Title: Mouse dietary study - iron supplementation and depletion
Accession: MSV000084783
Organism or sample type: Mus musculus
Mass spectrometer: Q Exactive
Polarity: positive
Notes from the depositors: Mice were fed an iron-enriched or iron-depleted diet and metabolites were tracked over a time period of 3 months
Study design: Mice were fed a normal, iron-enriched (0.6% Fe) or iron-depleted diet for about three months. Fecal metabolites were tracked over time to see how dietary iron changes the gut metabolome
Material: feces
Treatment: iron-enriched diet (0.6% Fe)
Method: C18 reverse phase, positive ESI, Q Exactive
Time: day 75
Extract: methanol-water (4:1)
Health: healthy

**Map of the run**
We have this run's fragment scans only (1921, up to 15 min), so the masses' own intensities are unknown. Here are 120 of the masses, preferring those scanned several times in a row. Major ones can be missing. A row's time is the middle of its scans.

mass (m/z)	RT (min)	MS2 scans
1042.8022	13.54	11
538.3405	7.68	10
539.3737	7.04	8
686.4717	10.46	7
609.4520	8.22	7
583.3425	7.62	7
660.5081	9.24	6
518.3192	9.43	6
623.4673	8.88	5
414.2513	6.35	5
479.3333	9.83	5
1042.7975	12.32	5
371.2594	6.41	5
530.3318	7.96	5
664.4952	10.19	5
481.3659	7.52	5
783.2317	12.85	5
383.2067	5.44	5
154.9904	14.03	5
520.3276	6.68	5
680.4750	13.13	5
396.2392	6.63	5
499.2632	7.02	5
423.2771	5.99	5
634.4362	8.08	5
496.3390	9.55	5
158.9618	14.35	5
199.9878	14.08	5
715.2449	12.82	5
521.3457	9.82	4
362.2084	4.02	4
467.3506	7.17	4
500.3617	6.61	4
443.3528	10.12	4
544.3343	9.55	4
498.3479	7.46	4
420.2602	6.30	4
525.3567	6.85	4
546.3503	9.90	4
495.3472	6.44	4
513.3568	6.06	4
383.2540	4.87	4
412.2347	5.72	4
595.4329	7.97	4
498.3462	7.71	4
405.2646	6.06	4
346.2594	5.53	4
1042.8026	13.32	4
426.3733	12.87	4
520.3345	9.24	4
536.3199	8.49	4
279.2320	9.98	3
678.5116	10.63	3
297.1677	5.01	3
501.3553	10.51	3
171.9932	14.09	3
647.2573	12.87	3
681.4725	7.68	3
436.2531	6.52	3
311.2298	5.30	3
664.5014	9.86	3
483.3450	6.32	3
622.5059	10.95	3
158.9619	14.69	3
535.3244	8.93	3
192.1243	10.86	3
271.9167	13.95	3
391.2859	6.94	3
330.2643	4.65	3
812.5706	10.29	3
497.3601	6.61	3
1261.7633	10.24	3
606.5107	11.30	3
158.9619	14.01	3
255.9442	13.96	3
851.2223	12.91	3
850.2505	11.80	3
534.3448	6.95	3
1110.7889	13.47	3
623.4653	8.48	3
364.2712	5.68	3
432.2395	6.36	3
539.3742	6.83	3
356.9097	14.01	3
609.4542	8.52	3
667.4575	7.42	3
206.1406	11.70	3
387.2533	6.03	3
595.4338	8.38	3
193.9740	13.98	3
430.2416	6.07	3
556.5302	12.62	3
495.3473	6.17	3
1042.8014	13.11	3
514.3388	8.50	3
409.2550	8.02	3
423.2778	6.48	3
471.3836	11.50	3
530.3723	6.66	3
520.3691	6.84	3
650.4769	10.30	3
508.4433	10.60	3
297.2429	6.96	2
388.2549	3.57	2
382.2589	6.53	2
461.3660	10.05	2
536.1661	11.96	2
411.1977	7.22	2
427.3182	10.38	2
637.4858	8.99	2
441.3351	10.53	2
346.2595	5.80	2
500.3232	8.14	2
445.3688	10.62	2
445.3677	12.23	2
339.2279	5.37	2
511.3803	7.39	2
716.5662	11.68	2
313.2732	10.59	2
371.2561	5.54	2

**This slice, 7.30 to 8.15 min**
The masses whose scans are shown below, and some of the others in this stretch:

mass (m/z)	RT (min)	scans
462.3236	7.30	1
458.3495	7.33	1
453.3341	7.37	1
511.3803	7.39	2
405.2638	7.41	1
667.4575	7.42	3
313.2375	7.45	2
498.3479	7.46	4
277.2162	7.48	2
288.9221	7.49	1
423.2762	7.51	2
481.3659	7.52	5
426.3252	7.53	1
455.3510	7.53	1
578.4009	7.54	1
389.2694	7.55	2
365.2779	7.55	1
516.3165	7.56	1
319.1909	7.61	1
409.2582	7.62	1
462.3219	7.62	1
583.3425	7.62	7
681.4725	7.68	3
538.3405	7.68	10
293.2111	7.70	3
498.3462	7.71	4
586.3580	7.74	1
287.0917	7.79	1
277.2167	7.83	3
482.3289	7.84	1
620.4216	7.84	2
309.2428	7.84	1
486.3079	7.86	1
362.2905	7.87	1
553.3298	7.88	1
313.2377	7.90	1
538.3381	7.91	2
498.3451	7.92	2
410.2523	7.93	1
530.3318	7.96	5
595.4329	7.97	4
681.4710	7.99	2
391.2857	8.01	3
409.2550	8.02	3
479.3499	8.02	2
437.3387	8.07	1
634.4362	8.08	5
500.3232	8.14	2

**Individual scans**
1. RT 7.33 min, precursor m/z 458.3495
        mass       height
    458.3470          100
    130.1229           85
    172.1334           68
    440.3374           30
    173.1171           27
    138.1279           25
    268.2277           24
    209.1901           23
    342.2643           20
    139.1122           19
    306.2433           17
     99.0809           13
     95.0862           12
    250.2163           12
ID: The ion is C25H48NO6+.
Peaks: 95.0862 C7H11+; 99.0809 C6H11O+; 130.1229 C7H16NO+; 138.1279 C9H16N+; 139.1122 C9H15O+; 172.1334 C9H18NO2+; 173.1171 C9H17O3+; 209.1901 C14H25O+; 268.2277 C16H30NO2+; 342.2643 C19H36NO4+; 440.3374 C25H46NO5+ (H2O lost); 458.3470 C25H48NO6+ precursor

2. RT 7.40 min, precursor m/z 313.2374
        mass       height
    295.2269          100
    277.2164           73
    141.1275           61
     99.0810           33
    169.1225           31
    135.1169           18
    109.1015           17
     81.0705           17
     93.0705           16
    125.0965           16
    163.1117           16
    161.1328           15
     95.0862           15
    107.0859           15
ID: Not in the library, but it fragments like FA 18:2;O offset by +15.9949 = +O. So [M+H]+ of C18H32O4. Treat the relationship as a lead only.
Peaks: 81.0705 C6H9+; 93.0705 C7H9+; 95.0862 C7H11+; 99.0810 C6H11O+; 107.0859 C8H11+; 109.1015 C8H13+; 125.0965 C8H13O+; 135.1169 C10H15+; 161.1328 C12H17+; 163.1117 C11H15O+; 169.1225 C10H17O2+; 277.2164 C18H29O2+ (2 H2O lost); 295.2269 C18H31O3+ (H2O lost)

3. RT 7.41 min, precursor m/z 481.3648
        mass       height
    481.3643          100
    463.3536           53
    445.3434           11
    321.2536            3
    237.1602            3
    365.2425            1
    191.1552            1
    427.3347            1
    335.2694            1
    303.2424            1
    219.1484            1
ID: Ion formula probably C27H49N2O5+.
Peaks: 237.1602 C13H21N2O2+; 321.2536 C19H33N2O2+; 445.3434 C27H45N2O3+ (2 H2O lost); 463.3536 C27H47N2O4+ (H2O lost); 481.3643 C27H49N2O5+ precursor

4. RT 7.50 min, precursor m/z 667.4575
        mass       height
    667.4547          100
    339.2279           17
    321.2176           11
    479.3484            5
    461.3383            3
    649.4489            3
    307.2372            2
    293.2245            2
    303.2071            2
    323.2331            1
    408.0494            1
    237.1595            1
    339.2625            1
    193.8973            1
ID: Losses from the precursor: H2O to 649.4489.

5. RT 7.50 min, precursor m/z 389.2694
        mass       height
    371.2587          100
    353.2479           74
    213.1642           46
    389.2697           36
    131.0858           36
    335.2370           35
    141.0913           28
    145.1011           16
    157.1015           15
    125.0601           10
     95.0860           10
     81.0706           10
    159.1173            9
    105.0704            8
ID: The ion is C24H37O4+. Likely class: Steroids and steroid derivatives.
Peaks: 81.0706 C6H9+; 95.0860 C7H11+; 105.0704 C8H9+; 125.0601 C7H9O2+; 131.0858 C10H11+; 141.0913 C8H13O2+; 145.1011 C11H13+; 157.1015 C12H13+; 159.1173 C12H15+; 213.1642 C16H21+; 335.2370 C24H31O+ (3 H2O lost); 353.2479 C24H33O2+ (2 H2O lost); 371.2587 C24H35O3+ (H2O lost); 389.2697 C24H37O4+ precursor

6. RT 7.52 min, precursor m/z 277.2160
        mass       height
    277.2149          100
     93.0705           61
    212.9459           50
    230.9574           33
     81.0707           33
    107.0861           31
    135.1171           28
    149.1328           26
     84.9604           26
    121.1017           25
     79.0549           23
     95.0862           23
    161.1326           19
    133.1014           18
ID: By mass alone: 161.1326 C12H17+, 149.1328 C11H17+, 135.1171 C10H15+, 133.1014 C10H13+, 121.1017 C9H13+, 107.0861 C8H11+, 95.0862 C7H11+, 93.0705 C7H9+, 81.0707 C6H9+, 79.0549 C6H7+.

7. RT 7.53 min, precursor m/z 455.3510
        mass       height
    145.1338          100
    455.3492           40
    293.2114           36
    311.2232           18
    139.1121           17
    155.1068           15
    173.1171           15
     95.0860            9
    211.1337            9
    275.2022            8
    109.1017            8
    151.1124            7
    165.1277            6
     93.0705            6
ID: By mass alone: 151.1124 C10H15O+, 109.1017 C8H13+, 95.0860 C7H11+, 93.0705 C7H9+.

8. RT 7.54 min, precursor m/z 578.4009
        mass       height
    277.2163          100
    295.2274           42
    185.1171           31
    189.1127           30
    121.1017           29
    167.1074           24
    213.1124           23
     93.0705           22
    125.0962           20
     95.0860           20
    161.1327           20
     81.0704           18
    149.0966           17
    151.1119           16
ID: By mass alone: 161.1327 C12H17+, 149.0966 C10H13O+, 121.1017 C9H13+, 95.0860 C7H11+, 93.0705 C7H9+, 81.0704 C6H9+.

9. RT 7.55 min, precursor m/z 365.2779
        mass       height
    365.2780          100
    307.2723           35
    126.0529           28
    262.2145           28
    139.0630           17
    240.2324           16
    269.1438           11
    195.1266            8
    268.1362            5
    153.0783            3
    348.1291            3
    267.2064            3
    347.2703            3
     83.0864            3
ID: Likely Lauramidopropyl betaine, CCCCCCCCCCCC(=O)NCCC[N+](C)(C)CC(=O)[O-] or a close isomer (C19H38N2O3, [M+Na]+). Likely class: Carboxylic acids and derivatives.
Peaks: 83.0864 C6H11+; 126.0529 C4H9NNaO2+; 139.0630 C7H9NO2+•; 195.1266 C11H17NO2+•; 240.2324 C15H30NO+; 262.2145 C15H29NNaO+; 267.2064 C13H28N2NaO2+ (C6H10O lost); 307.2723 C17H36N2NaO+ (C2H2O2 lost); 365.2780 C19H38N2NaO3+ precursor

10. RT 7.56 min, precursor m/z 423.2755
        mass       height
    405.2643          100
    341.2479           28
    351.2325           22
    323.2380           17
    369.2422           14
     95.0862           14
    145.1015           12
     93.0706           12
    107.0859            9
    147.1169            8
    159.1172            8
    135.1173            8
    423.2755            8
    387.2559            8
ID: C24H39O6+; most likely C24H38O6 as [M+H]+. No structure assigned.
Peaks: 93.0706 C7H9+; 95.0862 C7H11+; 107.0859 C8H11+; 135.1173 C10H15+; 145.1015 C11H13+; 147.1169 C11H15+; 159.1172 C12H15+; 323.2380 C23H31O+; 341.2479 C23H33O2+; 351.2325 C24H31O2+; 369.2422 C24H33O3+ (3 H2O lost); 387.2559 C24H35O4+ (2 H2O lost); 405.2643 C24H37O5+ (H2O lost); 423.2755 C24H39O6+ precursor

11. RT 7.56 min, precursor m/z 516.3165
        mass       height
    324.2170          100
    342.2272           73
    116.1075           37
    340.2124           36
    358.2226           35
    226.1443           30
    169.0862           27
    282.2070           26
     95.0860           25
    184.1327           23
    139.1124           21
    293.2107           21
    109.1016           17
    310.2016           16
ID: Ion formula probably C26H46NO9+.
Candidates for C26H42O9 [M+NH4]+, with the chance of each: Pseudomonic acid D, CC(=CC(=O)OCCCCC=CCCC(=O)O)CC1OCC(CC2OC2C(C)C(C)O)C(O)C1O: 15%; none of these: 85%
Peaks: 95.0860 C7H11+; 109.1016 C8H13+; 116.1075 C6H14NO+; 139.1124 C9H15O+; 169.0862 C9H13O3+; 226.1443 C12H20NO3+; 282.2070 C16H28NO3+; 310.2016 C17H28NO4+; 324.2170 C18H30NO4+; 340.2124 C18H30NO5+; 358.2226 C18H32NO6+

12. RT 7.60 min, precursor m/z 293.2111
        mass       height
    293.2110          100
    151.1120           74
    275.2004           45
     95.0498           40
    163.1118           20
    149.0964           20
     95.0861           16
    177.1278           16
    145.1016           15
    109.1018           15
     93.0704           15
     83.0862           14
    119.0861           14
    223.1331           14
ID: The ion is C18H29O3+.
Peaks: 83.0862 C6H11+; 93.0704 C7H9+; 95.0498 C6H7O+; 95.0861 C7H11+; 109.1018 C8H13+; 119.0861 C9H11+; 145.1016 C11H13+; 149.0964 C10H13O+; 151.1120 C10H15O+; 163.1118 C11H15O+; 177.1278 C12H17O+; 223.1331 C13H19O3+ (C5H10 lost); 275.2004 C18H27O2+ (H2O lost); 293.2110 C18H29O3+ precursor

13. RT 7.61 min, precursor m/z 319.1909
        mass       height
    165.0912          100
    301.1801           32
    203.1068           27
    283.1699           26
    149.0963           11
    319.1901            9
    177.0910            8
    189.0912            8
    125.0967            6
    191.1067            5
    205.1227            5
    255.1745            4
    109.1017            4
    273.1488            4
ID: The ion is C19H27O4+.
Peaks: 109.1017 C8H13+; 125.0967 C8H13O+; 149.0963 C10H13O+; 165.0912 C10H13O2+; 177.0910 C11H13O2+; 189.0912 C12H13O2+; 191.1067 C12H15O2+; 203.1068 C13H15O2+; 205.1227 C13H17O2+; 255.1745 C18H23O+ (CH2O2 + H2O lost); 273.1488 C17H21O3+ (C2H6O lost); 283.1699 C19H23O2+ (2 H2O lost); 301.1801 C19H25O3+ (H2O lost); 319.1901 C19H27O4+ precursor

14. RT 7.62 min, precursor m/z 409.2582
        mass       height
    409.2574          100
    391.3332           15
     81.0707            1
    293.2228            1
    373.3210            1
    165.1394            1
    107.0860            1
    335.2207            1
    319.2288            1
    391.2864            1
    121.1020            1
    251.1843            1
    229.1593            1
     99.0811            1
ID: By mass alone: 165.1394 C10H17N2+, 107.0860 C8H11+, 81.0707 C6H9+.

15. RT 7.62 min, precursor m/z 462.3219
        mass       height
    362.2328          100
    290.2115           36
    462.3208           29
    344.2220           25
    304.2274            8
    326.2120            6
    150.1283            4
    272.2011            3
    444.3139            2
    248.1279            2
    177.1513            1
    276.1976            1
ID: Best formula C27H43NO5 as [M+H]+; not identified further.
Peaks: 290.2115 C18H28NO2+; 304.2274 C19H30NO2+; 344.2220 C21H30NO3+; 362.2328 C21H32NO4+; 462.3208 C27H44NO5+ precursor

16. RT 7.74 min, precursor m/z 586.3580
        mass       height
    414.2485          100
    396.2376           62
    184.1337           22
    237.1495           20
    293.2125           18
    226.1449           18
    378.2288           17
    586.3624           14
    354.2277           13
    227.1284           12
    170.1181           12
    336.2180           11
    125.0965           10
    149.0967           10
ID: Formula candidates: C30H52NO10+, score 0.66. Assuming C30H52NO10+: fragments: 414.2485 C21H36NO7+, 378.2288 C21H32NO5+, 354.2277 C19H32NO5+, 336.2180 C19H30NO4+, 293.2125 C18H29O3+, 237.1495 C14H21O3+, 227.1284 C12H19O4+, 226.1449 C12H20NO3+, 184.1337 C10H18NO2+, 170.1181 C9H16NO2+, 149.0967 C10H13O+, 125.0965 C8H13O+.

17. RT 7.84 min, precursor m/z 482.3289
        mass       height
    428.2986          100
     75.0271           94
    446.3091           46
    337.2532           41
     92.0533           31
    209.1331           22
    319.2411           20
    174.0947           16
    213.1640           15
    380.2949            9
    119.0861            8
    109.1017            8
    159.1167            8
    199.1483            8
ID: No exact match. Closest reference: Met-CA, CSCCC(NC(=O)CCC(C)C1CCC2C3C(O)CC4CC(O)CCC4(C)C3CC(O)C12C)C(=O)O ([M+H]+ 540.3353), shifted by -58.0055 (-C2H2O2). That gives C27H47NO4S ([M+H]+). The scaffold is a hypothesis.
Peaks: 75.0271 C3H7S+; 92.0533 C3H10NS+; 119.0861 C9H11+; 159.1167 C12H15+; 174.0947 C8H16NOS+; 199.1483 C15H19+; 209.1331 C16H17+; 213.1640 C16H21+; 337.2532 C24H33O+; 380.2949 C26H38NO+; 428.2986 C27H42NOS+ (3 H2O lost); 446.3091 C27H44NO2S+ (2 H2O lost)

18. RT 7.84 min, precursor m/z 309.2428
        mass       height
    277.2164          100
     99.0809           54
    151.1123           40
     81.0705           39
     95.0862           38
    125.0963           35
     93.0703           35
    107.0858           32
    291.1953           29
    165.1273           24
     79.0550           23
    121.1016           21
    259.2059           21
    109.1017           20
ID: The ion is C19H33O3+. Likely class: Fatty Acyls.
Peaks: 79.0550 C6H7+; 81.0705 C6H9+; 93.0703 C7H9+; 95.0862 C7H11+; 99.0809 C6H11O+; 107.0858 C8H11+; 109.1017 C8H13+; 121.1016 C9H13+; 125.0963 C8H13O+; 151.1123 C10H15O+; 165.1273 C11H17O+; 259.2059 C18H27O+; 277.2164 C18H29O2+ (CH4O lost)

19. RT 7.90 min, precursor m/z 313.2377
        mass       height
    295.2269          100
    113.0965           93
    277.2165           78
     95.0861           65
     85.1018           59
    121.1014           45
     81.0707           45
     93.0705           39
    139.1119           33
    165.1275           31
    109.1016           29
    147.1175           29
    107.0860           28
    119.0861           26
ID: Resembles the [M+H-H2O]+ spectrum of FA 18:2;O3 (m/z 311.2217); the precursor differs by +H2. That gives C18H33O4+. Treat the relationship as a lead only.
Peaks: 81.0707 C6H9+; 85.1018 C6H13+; 93.0705 C7H9+; 95.0861 C7H11+; 107.0860 C8H11+; 109.1016 C8H13+; 113.0965 C7H13O+; 119.0861 C9H11+; 121.1014 C9H13+; 139.1119 C9H15O+; 147.1175 C11H15+; 165.1275 C11H17O+; 277.2165 C18H29O2+ (2 H2O lost); 295.2269 C18H31O3+ (H2O lost)

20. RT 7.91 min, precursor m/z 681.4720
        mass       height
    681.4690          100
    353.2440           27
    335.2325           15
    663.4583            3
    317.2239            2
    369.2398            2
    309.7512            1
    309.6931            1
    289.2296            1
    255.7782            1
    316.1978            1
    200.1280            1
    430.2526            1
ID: Formula candidates: C37H65N2O9+, score 0.27.

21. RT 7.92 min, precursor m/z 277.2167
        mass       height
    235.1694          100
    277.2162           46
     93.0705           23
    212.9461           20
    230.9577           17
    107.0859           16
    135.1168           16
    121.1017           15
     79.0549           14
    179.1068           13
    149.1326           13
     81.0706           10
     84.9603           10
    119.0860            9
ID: The ion is C18H29O2+.
Peaks: 79.0549 C6H7+; 81.0706 C6H9+; 93.0705 C7H9+; 107.0859 C8H11+; 119.0860 C9H11+; 121.1017 C9H13+; 135.1168 C10H15+; 149.1326 C11H17+; 179.1068 C11H15O2+ (C7H14 lost); 235.1694 C15H23O2+ (C3H6 lost); 277.2162 C18H29O2+ precursor

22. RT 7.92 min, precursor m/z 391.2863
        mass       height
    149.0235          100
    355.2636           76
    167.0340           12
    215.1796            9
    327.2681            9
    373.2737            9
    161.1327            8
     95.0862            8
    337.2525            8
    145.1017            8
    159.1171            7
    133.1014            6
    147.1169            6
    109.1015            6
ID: The ion is C24H39O4+. Likely class: Steroids and steroid derivatives.
Peaks: 95.0862 C7H11+; 109.1015 C8H13+; 133.1014 C10H13+; 145.1017 C11H13+; 147.1169 C11H15+; 149.0235 C8H5O3+; 159.1171 C12H15+; 161.1327 C12H17+; 167.0340 C8H7O4+; 215.1796 C16H23+; 327.2681 C23H35O+ (CH2O2 + H2O lost); 337.2525 C24H33O+ (3 H2O lost); 355.2636 C24H35O2+ (2 H2O lost); 373.2737 C24H37O3+ (H2O lost)

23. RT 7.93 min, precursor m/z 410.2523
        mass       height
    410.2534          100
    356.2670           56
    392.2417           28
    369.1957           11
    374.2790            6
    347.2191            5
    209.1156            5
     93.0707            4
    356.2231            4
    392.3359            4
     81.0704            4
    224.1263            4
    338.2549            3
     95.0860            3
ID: By mass alone: 95.0860 C7H11+, 93.0707 C7H9+, 81.0704 C6H9+.

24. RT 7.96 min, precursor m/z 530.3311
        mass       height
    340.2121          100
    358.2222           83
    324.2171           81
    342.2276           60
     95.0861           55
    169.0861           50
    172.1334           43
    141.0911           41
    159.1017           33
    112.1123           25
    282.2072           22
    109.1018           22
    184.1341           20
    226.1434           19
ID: By mass alone: 112.1123 C7H14N+, 109.1018 C8H13+, 95.0861 C7H11+. Formula candidates: C27H48NO9+, score 0.23.

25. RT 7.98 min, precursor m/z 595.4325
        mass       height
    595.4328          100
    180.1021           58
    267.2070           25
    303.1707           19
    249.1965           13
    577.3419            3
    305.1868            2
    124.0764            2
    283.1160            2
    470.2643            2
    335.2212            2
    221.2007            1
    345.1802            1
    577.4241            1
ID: Level 4: C33H58N2O7 | [M+H]+.
Peaks: 180.1021 C10H14NO2+; 249.1965 C15H25N2O+; 267.2070 C15H27N2O2+; 303.1707 C17H23N2O3+; 595.4328 C33H59N2O7+ precursor

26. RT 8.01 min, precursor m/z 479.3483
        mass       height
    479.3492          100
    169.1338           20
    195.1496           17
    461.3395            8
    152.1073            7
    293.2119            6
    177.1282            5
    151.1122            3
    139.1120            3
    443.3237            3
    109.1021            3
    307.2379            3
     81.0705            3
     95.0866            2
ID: Best formula C27H46N2O5 as [M+H]+; not identified further.
Peaks: 81.0705 C6H9+; 95.0866 C7H11+; 109.1021 C8H13+; 139.1120 C9H15O+; 151.1122 C10H15O+; 152.1073 C9H14NO+; 169.1338 C9H17N2O+; 177.1282 C12H17O+; 195.1496 C11H19N2O+; 293.2119 C18H29O3+; 307.2379 C18H31N2O2+; 461.3395 C27H45N2O4+ (H2O lost); 479.3492 C27H47N2O5+ precursor

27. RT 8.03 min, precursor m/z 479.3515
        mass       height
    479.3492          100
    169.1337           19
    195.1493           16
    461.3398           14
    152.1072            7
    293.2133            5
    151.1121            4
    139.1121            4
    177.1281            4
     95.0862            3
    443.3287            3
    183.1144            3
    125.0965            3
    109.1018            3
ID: By mass alone: 125.0965 C8H13O+, 109.1018 C8H13+, 95.0862 C7H11+.

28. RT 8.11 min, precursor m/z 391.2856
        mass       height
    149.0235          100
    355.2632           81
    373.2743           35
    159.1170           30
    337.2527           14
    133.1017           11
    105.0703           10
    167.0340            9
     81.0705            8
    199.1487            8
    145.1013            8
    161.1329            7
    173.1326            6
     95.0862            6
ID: The ion is C24H39O4+. Likely class: Steroids and steroid derivatives.
Peaks: 81.0705 C6H9+; 95.0862 C7H11+; 105.0703 C8H9+; 133.1017 C10H13+; 145.1013 C11H13+; 149.0235 C8H5O3+; 159.1170 C12H15+; 161.1329 C12H17+; 167.0340 C8H7O4+; 173.1326 C13H17+; 199.1487 C15H19+; 337.2527 C24H33O+ (3 H2O lost); 355.2632 C24H35O2+ (2 H2O lost); 373.2743 C24H37O3+ (H2O lost)

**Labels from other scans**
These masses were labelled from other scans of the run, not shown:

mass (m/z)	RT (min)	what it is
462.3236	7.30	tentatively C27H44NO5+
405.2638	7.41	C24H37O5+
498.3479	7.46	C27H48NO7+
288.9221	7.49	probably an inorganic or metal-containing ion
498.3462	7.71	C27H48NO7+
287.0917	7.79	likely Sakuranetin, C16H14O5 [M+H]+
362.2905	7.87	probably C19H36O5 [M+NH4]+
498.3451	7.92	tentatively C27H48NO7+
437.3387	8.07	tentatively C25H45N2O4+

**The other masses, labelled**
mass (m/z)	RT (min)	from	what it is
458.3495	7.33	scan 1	C25H48NO6+
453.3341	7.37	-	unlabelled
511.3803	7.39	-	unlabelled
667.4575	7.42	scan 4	unlabelled
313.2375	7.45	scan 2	probably C18H32O4 [M+H]+
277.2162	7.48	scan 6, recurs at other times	unlabelled (perhaps background, or a peak's tail)
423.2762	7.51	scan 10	probably C24H38O6 [M+H]+
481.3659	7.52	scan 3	tentatively C27H49N2O5+
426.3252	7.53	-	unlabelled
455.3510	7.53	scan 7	unlabelled
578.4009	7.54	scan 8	unlabelled
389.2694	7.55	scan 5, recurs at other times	C24H37O4+ (perhaps background, or a peak's tail)
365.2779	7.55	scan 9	likely Lauramidopropyl betaine or an isomer, C19H38N2O3 [M+Na]+, usually a lab contaminant
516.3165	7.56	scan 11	tentatively C26H46NO9+
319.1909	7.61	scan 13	C19H27O4+
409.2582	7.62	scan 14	unlabelled
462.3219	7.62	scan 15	probably C27H43NO5 [M+H]+
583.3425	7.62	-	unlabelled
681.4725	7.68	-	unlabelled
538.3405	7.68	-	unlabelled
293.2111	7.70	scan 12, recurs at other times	C18H29O3+ (perhaps background, or a peak's tail)
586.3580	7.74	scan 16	unlabelled
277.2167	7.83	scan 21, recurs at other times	C18H29O2+ (perhaps background, or a peak's tail)
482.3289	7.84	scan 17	probably C27H47NO4S [M+H]+
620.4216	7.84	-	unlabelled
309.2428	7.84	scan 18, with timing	probably [M+H-2H2O]+ of the molecule that gives 362.2905 (C19H36O5)
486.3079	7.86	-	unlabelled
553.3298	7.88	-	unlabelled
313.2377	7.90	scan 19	C18H33O4+
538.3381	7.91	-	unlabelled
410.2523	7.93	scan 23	unlabelled
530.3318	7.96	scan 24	unlabelled
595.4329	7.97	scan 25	probably C33H58N2O7 [M+H]+
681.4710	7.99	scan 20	unlabelled
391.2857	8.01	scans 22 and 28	C24H39O4+
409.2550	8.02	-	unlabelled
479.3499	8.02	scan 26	probably C27H46N2O5 [M+H]+
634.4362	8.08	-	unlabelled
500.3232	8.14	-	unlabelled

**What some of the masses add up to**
- At 7.87 min, 2 masses probably come from one molecule, C19H36O5: 362.2905 [M+NH4]+ and 309.2428 [M+H-2H2O]+.